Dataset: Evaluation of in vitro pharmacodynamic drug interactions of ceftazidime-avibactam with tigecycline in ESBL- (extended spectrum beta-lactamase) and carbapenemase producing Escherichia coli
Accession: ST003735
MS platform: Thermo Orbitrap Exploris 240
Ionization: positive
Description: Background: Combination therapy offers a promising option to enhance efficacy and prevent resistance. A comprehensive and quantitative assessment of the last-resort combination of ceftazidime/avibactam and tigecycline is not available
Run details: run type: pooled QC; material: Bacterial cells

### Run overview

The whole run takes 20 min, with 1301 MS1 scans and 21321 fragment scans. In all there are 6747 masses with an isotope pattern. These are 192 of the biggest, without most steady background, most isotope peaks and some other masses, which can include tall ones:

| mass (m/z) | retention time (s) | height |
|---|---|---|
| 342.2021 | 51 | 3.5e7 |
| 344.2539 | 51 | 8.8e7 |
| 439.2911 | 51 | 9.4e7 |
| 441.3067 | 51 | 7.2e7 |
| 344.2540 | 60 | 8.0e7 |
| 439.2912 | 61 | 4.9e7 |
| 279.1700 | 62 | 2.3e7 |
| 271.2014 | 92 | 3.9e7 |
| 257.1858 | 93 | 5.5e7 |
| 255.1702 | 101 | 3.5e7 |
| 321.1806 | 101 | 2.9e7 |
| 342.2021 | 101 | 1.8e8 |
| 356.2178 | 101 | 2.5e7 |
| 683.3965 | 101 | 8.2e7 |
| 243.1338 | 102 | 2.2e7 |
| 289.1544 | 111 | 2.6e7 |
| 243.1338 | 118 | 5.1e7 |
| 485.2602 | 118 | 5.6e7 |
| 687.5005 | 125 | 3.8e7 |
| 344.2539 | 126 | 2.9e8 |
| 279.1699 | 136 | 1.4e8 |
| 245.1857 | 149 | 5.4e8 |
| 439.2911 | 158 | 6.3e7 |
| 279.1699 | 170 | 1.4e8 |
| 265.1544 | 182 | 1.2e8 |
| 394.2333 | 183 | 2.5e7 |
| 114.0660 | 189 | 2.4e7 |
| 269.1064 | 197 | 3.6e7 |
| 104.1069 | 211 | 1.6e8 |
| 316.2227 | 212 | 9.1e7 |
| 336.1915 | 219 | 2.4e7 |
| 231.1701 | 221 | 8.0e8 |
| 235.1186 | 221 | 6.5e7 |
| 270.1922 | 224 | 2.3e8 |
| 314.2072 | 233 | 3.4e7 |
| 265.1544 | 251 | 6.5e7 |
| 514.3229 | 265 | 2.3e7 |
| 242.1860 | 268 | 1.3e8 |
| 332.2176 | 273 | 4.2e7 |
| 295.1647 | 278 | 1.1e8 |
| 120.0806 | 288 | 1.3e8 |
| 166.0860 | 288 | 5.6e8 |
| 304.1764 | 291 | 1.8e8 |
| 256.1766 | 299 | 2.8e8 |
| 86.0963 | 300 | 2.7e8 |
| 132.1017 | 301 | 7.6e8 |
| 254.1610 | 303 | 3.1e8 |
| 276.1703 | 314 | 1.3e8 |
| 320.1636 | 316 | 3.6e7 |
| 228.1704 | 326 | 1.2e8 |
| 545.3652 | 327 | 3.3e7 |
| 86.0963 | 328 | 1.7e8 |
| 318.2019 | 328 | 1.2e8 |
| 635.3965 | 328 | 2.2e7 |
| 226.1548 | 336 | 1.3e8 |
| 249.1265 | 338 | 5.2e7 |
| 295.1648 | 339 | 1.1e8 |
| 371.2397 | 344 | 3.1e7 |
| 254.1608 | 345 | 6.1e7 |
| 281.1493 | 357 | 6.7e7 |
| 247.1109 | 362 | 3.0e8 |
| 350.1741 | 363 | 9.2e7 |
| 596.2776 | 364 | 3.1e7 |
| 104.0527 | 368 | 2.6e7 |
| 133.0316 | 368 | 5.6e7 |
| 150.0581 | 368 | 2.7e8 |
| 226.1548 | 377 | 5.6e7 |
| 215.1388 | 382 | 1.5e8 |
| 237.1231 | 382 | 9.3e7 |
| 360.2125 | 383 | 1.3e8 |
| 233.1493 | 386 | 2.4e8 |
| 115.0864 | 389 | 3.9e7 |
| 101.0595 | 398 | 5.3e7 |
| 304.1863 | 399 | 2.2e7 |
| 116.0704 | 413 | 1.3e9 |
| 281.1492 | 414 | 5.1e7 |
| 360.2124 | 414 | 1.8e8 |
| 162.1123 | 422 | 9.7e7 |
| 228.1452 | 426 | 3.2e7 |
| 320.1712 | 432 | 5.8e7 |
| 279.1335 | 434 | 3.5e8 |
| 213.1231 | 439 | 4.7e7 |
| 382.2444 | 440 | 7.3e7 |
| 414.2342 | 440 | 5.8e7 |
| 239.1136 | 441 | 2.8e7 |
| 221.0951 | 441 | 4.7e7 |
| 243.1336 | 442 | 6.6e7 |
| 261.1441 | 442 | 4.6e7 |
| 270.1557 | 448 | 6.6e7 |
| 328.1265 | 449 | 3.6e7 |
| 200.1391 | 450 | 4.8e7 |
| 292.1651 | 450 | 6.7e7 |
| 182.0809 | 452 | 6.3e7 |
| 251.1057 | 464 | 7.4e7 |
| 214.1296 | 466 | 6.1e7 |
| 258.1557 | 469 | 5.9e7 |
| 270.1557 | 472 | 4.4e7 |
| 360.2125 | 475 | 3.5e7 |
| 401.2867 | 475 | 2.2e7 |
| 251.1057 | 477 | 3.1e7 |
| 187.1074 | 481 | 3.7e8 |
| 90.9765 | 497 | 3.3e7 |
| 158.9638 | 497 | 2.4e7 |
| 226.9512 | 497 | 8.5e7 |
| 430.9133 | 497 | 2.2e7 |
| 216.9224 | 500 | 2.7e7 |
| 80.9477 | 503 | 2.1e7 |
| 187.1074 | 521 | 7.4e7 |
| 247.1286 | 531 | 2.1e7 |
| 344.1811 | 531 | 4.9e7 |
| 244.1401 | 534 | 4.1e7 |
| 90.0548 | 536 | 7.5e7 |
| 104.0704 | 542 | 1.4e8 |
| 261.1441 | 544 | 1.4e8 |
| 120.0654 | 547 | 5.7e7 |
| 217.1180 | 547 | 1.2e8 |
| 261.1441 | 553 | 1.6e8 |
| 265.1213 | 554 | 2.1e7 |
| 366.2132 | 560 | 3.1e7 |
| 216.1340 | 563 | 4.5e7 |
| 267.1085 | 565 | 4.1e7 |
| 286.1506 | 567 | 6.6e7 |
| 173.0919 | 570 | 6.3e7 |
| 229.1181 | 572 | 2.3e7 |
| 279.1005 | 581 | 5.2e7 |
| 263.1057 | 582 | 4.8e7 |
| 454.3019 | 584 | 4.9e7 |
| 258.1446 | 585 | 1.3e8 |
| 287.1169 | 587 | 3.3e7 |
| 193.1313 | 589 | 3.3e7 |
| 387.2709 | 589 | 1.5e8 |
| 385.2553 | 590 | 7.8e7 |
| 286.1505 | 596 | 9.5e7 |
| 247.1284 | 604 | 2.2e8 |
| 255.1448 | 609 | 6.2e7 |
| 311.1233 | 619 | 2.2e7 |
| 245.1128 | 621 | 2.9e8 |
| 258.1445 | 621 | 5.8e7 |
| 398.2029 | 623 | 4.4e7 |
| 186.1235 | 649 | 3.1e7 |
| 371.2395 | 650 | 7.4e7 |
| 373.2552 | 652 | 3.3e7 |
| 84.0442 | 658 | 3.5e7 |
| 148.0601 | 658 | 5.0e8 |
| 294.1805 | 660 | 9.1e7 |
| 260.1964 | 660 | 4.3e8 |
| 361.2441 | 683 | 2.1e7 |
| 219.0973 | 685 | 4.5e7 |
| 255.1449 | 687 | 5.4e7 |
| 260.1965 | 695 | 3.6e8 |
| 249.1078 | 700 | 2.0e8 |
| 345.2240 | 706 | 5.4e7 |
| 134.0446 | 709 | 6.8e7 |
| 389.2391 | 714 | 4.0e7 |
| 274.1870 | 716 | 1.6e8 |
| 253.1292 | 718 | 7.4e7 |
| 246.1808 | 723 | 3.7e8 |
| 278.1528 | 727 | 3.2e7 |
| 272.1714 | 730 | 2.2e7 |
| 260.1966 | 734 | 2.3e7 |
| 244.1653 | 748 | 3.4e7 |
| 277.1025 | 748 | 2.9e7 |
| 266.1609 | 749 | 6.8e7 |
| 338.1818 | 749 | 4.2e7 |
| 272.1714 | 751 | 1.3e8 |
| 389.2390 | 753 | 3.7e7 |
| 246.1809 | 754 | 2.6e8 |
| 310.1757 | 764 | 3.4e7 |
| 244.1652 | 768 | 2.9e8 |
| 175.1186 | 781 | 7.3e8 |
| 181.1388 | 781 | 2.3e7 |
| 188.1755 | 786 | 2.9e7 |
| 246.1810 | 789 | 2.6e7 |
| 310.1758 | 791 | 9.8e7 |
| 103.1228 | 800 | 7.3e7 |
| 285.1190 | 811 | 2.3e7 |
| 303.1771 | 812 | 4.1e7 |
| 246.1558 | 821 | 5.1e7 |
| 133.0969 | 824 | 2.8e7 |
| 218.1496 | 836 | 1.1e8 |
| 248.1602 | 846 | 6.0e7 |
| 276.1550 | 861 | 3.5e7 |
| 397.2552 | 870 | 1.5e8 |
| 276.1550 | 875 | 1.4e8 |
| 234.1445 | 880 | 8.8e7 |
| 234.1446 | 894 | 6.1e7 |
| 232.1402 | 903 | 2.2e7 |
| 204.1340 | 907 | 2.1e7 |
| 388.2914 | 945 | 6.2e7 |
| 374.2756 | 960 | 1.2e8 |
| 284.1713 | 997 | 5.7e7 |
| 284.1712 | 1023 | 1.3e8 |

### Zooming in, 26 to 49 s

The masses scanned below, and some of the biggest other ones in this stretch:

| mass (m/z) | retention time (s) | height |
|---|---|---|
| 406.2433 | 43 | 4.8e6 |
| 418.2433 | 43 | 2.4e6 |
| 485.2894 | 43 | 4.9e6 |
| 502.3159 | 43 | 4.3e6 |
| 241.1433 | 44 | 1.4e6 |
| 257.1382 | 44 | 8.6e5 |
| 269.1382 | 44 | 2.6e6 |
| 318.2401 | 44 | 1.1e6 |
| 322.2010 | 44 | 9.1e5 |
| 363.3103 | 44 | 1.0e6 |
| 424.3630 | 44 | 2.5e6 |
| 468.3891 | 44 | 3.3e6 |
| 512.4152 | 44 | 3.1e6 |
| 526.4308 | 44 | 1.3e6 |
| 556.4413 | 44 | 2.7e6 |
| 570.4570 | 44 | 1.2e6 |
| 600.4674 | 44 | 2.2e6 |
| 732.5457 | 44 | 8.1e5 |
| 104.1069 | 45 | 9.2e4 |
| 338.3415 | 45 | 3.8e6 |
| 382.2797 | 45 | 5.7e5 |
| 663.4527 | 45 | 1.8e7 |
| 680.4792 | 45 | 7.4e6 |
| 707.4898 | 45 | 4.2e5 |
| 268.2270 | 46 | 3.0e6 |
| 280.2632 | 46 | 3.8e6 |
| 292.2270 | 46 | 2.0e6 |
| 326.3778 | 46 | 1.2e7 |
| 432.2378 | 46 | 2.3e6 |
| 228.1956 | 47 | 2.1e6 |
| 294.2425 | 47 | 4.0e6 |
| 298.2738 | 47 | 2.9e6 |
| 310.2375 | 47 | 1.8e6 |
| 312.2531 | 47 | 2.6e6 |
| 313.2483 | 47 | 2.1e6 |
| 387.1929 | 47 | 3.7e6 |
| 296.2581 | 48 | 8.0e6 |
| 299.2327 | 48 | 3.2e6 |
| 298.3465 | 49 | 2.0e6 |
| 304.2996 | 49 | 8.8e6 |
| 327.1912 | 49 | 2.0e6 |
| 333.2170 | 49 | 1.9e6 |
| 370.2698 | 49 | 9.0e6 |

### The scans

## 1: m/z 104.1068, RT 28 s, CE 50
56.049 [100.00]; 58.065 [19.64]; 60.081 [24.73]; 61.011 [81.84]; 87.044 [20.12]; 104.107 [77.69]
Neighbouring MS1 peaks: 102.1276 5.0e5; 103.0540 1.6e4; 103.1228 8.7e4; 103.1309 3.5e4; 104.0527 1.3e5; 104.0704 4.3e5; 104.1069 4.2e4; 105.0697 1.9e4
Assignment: Composition C5H14NO+; not identified further. (p = 0.98). Likely class: Organonitrogen compounds.
Fragment ions: 56.049 C3H6N+; 58.065 C3H8N+ loss of C2H6O; 60.081 C3H10N+ loss of C2H4O; 104.107 precursor

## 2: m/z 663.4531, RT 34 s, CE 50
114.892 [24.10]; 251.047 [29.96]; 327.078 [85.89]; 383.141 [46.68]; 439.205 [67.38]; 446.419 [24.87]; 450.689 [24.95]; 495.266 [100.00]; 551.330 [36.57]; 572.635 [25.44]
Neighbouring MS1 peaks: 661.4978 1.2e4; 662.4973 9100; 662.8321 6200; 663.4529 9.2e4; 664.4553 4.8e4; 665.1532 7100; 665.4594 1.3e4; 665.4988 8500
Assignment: Likely Tris(2,4-di-tert-butylphenyl)phosphate, CC(C)(C)c1ccc(OP(=O)(Oc2ccc(C(C)(C)C)cc2C(C)(C)C)Oc2ccc(C(C)(C)C)cc2C(C)(C)C)c(C(C)(C)C)c1 or a close isomer (C42H63O4P, [M+H]+). (p = 0.79). Likely class: Organic phosphoric acids and derivatives.
Fragment ions: 251.047 C12H12O4P+; 327.078 C18H16O4P+; 383.141 C22H24O4P+; 495.266 C30H40O4P+
Structure candidates for C42H63O4P [M+H]+, most likely first: Tris(2,4-di-tert-butylphenyl)phosphate, CC(C)(C)c1ccc(OP(=O)(Oc2ccc(C(C)(C)C)cc2C(C)(C)C)Oc2ccc(C(C)(C)C)cc2C(C)(C)C)c(C(C)(C)C)c1 (0.32); something else (0.68)

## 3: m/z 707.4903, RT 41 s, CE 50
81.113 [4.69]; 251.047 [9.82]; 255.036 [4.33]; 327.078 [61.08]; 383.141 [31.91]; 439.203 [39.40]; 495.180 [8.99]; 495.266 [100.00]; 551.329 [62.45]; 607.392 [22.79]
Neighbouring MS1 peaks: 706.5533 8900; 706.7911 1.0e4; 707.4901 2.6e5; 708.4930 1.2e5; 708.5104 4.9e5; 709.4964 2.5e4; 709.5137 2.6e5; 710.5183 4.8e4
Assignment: Candidate ion formulas, none certain: C43H68N2O4P+, score 0.20. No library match.

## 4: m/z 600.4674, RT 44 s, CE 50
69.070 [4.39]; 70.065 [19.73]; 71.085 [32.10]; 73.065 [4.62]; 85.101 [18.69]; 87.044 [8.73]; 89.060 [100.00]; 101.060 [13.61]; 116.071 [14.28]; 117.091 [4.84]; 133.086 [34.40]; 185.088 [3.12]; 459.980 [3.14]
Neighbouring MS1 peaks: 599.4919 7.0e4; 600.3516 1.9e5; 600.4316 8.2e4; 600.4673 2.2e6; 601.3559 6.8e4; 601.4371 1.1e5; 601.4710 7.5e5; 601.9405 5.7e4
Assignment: Composition C30H66NO10+; not identified further. (p = 1.00). Likely class: Organooxygen compounds.
Fragment ions: 69.070 C5H9+; 71.085 C5H11+; 73.065 C4H9O+; 85.101 C6H13+; 87.044 C4H7O2+; 89.060 C4H9O2+; 101.060 C5H9O2+; 117.091 C6H13O2+; 133.086 C6H13O3+

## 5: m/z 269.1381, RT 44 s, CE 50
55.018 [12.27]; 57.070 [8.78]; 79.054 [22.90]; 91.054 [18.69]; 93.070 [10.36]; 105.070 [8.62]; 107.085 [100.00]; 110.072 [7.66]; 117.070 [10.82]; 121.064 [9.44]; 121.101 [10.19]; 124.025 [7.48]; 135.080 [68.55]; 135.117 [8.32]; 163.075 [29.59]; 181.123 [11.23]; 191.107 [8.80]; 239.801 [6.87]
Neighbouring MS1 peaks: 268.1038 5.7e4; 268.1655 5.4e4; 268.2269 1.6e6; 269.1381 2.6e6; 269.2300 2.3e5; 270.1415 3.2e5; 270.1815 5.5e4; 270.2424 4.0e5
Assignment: Likely formula C14H20O5 ([M+H]+, ion C14H21O5+). (p = 0.86).
Fragment ions: 55.018 C3H3O+; 57.070 C4H9+; 79.054 C6H7+; 91.054 C7H7+; 93.070 C7H9+; 105.070 C8H9+; 107.085 C8H11+; 117.070 C9H9+; 121.064 C8H9O+; 121.101 C9H13+; 135.080 C9H11O+; 135.117 C10H15+; 163.075 C10H11O2+; 191.107 C12H15O2+ loss of C2H6O3

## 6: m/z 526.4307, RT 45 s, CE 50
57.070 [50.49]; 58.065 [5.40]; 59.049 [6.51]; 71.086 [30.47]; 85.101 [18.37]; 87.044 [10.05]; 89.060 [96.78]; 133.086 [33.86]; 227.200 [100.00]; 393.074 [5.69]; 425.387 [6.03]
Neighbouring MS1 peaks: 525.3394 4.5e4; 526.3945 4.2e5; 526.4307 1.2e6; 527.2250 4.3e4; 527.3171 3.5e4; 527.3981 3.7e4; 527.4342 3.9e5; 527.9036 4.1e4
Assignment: Likely formula C27H56O8 ([M+NH4]+, ion C27H60NO8+). (p = 0.95). Likely class: Organooxygen compounds.
Fragment ions: 57.070 C4H9+; 59.049 C3H7O+; 71.086 C5H11+; 85.101 C6H13+; 87.044 C4H7O2+; 227.200 C14H27O2+
Structure candidates for C27H56O8 [M+NH4]+, most likely first: CCCCCCCCCCCCCOCCOCCOCCOCCOCCOCCOCCO (0.45); CC(C)CCCCCCCCCCOCCOCCOCCOCCOCCOCCOCCO (0.08); CCCCCCCCCCCOCCOCCOCCOCCOCCOCCOCCOCC (in silico) (0.04); CCCCCCCCCCCCOCC(C)OCCOCCOCCOCCOCCOCCO (0.03); something else (0.40)

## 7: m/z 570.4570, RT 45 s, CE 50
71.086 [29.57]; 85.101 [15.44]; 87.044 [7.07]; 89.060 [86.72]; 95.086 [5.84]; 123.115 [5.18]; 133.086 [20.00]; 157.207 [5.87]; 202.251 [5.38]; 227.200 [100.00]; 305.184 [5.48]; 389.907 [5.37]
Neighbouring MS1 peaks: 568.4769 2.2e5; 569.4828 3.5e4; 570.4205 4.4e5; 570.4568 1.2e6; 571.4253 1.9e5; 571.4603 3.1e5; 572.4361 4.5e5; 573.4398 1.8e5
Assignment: Likely formula C29H60O9 ([M+NH4]+, ion C29H64NO9+). (p = 0.94). Likely class: Organooxygen compounds.
Fragment ions: 71.086 C5H11+; 85.101 C6H13+; 87.044 C4H7O2+; 89.060 C4H9O2+; 95.086 C7H11+; 133.086 C6H13O3+; 227.200 C14H27O2+

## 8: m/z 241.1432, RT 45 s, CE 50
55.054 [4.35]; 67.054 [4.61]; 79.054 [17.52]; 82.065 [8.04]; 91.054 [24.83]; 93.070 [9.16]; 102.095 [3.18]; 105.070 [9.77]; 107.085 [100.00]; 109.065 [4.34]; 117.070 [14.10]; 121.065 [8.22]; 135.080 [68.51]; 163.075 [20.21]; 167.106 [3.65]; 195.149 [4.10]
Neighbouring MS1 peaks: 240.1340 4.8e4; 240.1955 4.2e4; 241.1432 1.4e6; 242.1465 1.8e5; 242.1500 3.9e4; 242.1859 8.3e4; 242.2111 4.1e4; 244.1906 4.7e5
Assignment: Likely formula C13H20O4 ([M+H]+, ion C13H21O4+). (p = 0.97).
Fragment ions: 55.054 C4H7+; 67.054 C5H7+; 79.054 C6H7+; 91.054 C7H7+; 93.070 C7H9+; 105.070 C8H9+; 107.085 C8H11+; 109.065 C7H9O+; 117.070 C9H9+; 121.065 C8H9O+; 135.080 C9H11O+; 163.075 C10H11O2+
Structure candidates for C13H20O4 [M+H]+, most likely first: CCOC(=O)C(C)=CC1C(C(=O)OC)C1(C)C (0.12); 1-O-ethyl 9-O-methyl (2E,7E)-2-methylnona-2,7-dienedioate, CCOC(=O)C(C)=CCCCC=CC(=O)OC (0.06); CCOC(=O)C1C(C=C(C)C(=O)OC)C1(C)C (0.05); CCOC(=O)C(C)=CC=CCC(C)C(=O)OC (0.04); something else (0.73)

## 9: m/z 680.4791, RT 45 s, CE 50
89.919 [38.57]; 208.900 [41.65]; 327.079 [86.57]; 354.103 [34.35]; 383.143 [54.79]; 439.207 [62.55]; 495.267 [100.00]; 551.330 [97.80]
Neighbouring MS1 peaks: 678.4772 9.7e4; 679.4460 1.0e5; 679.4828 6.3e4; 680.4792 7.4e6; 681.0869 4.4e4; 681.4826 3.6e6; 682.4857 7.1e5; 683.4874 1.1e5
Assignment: Elutes with scan 2, and the two masses fit one molecule, C42H63O4P, as [M+H]+ there and [M+NH4]+ here. So this ion is probably C42H67NO4P+.

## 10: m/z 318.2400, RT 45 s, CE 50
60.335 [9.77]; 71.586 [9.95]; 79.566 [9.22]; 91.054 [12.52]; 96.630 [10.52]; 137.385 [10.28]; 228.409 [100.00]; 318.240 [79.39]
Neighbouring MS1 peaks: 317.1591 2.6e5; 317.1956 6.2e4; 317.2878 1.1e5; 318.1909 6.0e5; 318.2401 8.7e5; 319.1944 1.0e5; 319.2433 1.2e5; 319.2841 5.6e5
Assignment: Composition C18H33NNaO2+; not identified further. Another ion of the same compound would help confirm this. Some main peaks are unassigned, so the spectrum may be mixed.

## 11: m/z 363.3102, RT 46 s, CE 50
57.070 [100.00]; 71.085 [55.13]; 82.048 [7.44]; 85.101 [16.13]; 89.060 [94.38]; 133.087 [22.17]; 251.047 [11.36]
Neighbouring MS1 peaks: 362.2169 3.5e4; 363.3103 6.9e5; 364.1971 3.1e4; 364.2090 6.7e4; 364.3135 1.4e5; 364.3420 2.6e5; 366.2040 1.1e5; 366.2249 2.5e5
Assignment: Likely 3,6,9,12-Tetraoxatetracosan-1-ol, CCCCCCCCCCCCOCCOCCOCCOCCO or a close isomer (C20H42O5, [M+H]+). (p = 0.89). Likely class: Organooxygen compounds.
Fragment ions: 57.070 C4H9+; 71.085 C5H11+; 85.101 C6H13+

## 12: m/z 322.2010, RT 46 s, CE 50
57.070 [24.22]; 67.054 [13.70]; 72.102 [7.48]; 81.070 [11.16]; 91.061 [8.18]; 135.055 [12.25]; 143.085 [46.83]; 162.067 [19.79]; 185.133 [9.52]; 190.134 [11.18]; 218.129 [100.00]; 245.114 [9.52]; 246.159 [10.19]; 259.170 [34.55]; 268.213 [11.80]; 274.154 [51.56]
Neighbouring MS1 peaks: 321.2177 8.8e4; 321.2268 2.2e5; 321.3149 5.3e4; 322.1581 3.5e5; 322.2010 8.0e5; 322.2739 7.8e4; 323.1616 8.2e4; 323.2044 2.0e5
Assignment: Likely formula C18H24O4 ([M+NH4]+, ion C18H28NO4+). A better scan would help confirm this. (p = 0.87).
Fragment ions: 57.070 C4H9+; 67.054 C5H7+; 81.070 C6H9+; 143.085 C11H11+; 162.067 C10H10O2+•; 185.133 C14H17+; 190.134 C13H18O+•; 218.129 C14H18O2+•; 259.170 C17H23O2+ loss of CH5NO2

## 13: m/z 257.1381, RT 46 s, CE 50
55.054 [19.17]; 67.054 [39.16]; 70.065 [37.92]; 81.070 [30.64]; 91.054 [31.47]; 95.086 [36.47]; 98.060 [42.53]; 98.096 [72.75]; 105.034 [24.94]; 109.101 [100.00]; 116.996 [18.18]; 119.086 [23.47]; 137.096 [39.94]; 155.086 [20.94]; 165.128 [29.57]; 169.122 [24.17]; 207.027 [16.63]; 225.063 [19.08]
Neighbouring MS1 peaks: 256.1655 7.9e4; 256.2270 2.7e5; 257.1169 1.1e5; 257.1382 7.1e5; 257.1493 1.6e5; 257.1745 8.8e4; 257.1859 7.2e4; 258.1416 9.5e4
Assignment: Precursor loses C6H10O5 to 95.086. Fragments with one fitting formula: 169.122 C10H17O2+, 155.086 C12H11+, 137.096 C9H13O+, 109.101 C8H13+, 98.096 C6H12N+, 98.060 C5H8NO+, 95.086 C7H11+, 91.054 C7H7+, 81.070 C6H9+, 70.065 C4H8N+, 67.054 C5H7+, 55.054 C4H7+. Commonly read as 91.054 (benzyl or tropylium), 70.065 (proline immonium), though other structures fit. No confident formula. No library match.

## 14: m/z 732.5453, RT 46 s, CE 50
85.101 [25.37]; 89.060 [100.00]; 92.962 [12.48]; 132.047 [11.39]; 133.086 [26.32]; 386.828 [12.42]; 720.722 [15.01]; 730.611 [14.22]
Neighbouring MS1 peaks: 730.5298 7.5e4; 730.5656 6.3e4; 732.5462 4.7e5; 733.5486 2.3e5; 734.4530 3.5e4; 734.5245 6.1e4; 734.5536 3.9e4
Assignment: Tentative composition C36H78NO13+. (p = 0.65).
Fragment ions: 85.101 C6H13+; 89.060 C4H9O2+; 133.086 C6H13O3+
Structure candidates for C36H74O13 [M+NH4]+, most likely first: CCCCCCCCCCCCOCCOCCOCCOCCOCCOCCOCCOCCOCCOCCOCCOCCO (0.21); something else (0.79)

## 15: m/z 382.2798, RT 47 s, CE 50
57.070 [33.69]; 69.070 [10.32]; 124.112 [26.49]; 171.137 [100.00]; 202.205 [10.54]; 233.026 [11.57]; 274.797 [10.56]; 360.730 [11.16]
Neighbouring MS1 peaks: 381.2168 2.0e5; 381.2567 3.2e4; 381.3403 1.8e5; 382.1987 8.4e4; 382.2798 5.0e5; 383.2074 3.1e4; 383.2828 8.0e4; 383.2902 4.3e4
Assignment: Composition C18H40NO7+; not identified further. (p = 0.98). Likely class: Fatty Acyls. A better scan would help confirm this.
Fragment ions: 57.070 C4H9+; 69.070 C5H9+; 171.137 C10H19O2+

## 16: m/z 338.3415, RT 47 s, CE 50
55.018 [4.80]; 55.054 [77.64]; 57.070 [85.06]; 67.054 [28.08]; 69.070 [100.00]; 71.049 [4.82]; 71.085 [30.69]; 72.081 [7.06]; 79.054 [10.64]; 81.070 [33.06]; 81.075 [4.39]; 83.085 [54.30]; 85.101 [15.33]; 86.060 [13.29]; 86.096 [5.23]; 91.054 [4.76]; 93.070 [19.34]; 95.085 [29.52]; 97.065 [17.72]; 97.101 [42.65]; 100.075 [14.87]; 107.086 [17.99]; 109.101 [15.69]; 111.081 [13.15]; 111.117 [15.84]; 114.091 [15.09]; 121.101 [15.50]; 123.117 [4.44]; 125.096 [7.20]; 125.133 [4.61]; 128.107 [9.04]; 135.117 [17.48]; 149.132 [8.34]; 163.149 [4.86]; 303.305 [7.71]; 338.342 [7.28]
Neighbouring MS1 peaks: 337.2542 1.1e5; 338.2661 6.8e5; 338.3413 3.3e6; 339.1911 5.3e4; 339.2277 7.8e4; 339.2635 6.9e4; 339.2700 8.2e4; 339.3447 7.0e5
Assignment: Lipid FA 22:1 amide (C22H43NO, [M+H]+), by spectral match. Class: fatty acid amide.
Fragment ions: 55.054 C4H7+; 57.070 C4H9+; 67.054 C5H7+; 69.070 C5H9+; 71.085 C5H11+; 81.070 C6H9+; 83.085 C6H11+; 85.101 C6H13+; 86.060 C4H8NO+; 93.070 C7H9+; 95.085 C7H11+; 97.065 C6H9O+; 97.101 C7H13+; 100.075 C5H10NO+; 107.086 C8H11+; 109.101 C8H13+; 111.081 C7H11O+; 111.117 C8H15+; 114.091 C6H12NO+; 121.101 C9H13+; 123.117 C9H15+; 125.096 C8H13O+; 125.133 C9H17+; 128.107 C7H14NO+; 135.117 C10H15+; 149.132 C11H17+; 163.149 C12H19+; 338.342 precursor

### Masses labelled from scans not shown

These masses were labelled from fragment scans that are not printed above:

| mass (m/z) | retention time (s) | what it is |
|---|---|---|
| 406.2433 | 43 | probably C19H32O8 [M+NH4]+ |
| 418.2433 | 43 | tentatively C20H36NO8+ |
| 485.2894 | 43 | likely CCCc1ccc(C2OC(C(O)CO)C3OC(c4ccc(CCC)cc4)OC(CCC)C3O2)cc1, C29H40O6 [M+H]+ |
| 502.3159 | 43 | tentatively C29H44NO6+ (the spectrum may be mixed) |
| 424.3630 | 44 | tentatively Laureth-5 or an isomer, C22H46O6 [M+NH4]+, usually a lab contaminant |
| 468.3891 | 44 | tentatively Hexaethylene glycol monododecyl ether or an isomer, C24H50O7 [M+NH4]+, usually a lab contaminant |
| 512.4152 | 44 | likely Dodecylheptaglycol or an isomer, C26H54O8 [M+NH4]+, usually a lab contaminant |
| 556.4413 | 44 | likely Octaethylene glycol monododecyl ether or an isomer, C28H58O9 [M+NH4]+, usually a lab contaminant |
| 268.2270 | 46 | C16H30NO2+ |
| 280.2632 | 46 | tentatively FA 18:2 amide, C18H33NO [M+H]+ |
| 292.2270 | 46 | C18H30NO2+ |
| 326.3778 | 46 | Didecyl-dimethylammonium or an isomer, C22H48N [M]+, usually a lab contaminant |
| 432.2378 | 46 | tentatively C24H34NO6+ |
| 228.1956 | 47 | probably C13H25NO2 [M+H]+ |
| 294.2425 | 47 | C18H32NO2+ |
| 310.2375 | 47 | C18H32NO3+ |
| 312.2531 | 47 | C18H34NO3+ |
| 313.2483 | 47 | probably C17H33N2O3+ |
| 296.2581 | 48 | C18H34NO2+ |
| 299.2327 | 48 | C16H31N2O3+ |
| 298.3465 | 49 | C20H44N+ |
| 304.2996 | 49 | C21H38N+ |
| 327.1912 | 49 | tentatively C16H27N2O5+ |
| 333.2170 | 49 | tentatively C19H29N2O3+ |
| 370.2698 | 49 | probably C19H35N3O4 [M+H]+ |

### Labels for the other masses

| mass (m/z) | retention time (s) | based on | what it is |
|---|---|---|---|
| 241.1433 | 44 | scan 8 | probably C13H20O4 [M+H]+ |
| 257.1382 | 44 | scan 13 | not assigned |
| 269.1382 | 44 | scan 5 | probably C14H20O5 [M+H]+ |
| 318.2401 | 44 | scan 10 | probably C18H33NNaO2+ (the spectrum may be mixed) |
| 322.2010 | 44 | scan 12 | probably C18H24O4 [M+NH4]+ |
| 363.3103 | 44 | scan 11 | likely 3,6,9,12-Tetraoxatetracosan-1-ol or an isomer, C20H42O5 [M+H]+, usually a lab contaminant |
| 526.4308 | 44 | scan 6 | probably C27H56O8 [M+NH4]+ |
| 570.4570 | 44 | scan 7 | probably C29H60O9 [M+NH4]+ |
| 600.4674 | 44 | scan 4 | C30H66NO10+, in a PEG-type series, so probably a contaminant |
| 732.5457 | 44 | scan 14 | tentatively C36H78NO13+ |
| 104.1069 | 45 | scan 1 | C5H14NO+ |
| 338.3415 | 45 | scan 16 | putatively FA 22:1 amide, C22H43NO [M+H]+, usually a lab contaminant |
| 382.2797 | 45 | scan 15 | probably C18H40NO7+ |
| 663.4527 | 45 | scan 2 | likely Tris(2,4-di-tert-butylphenyl)phosphate or an isomer, C42H63O4P [M+H]+, usually a lab contaminant |
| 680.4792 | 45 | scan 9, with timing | probably [M+NH4]+ of the molecule that gives 663.4527 (likely Tris(2,4-di-tert-butylphenyl)phosphate or an isomer), usually a lab contaminant |
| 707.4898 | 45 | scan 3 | not assigned |
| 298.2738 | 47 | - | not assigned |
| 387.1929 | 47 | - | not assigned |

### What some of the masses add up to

- At 45 s, 2 masses probably come from one molecule, likely Tris(2,4-di-tert-butylphenyl)phosphate or an isomer (C42H63O4P), usually a lab contaminant: 663.4527 [M+H]+ and 680.4792 [M+NH4]+.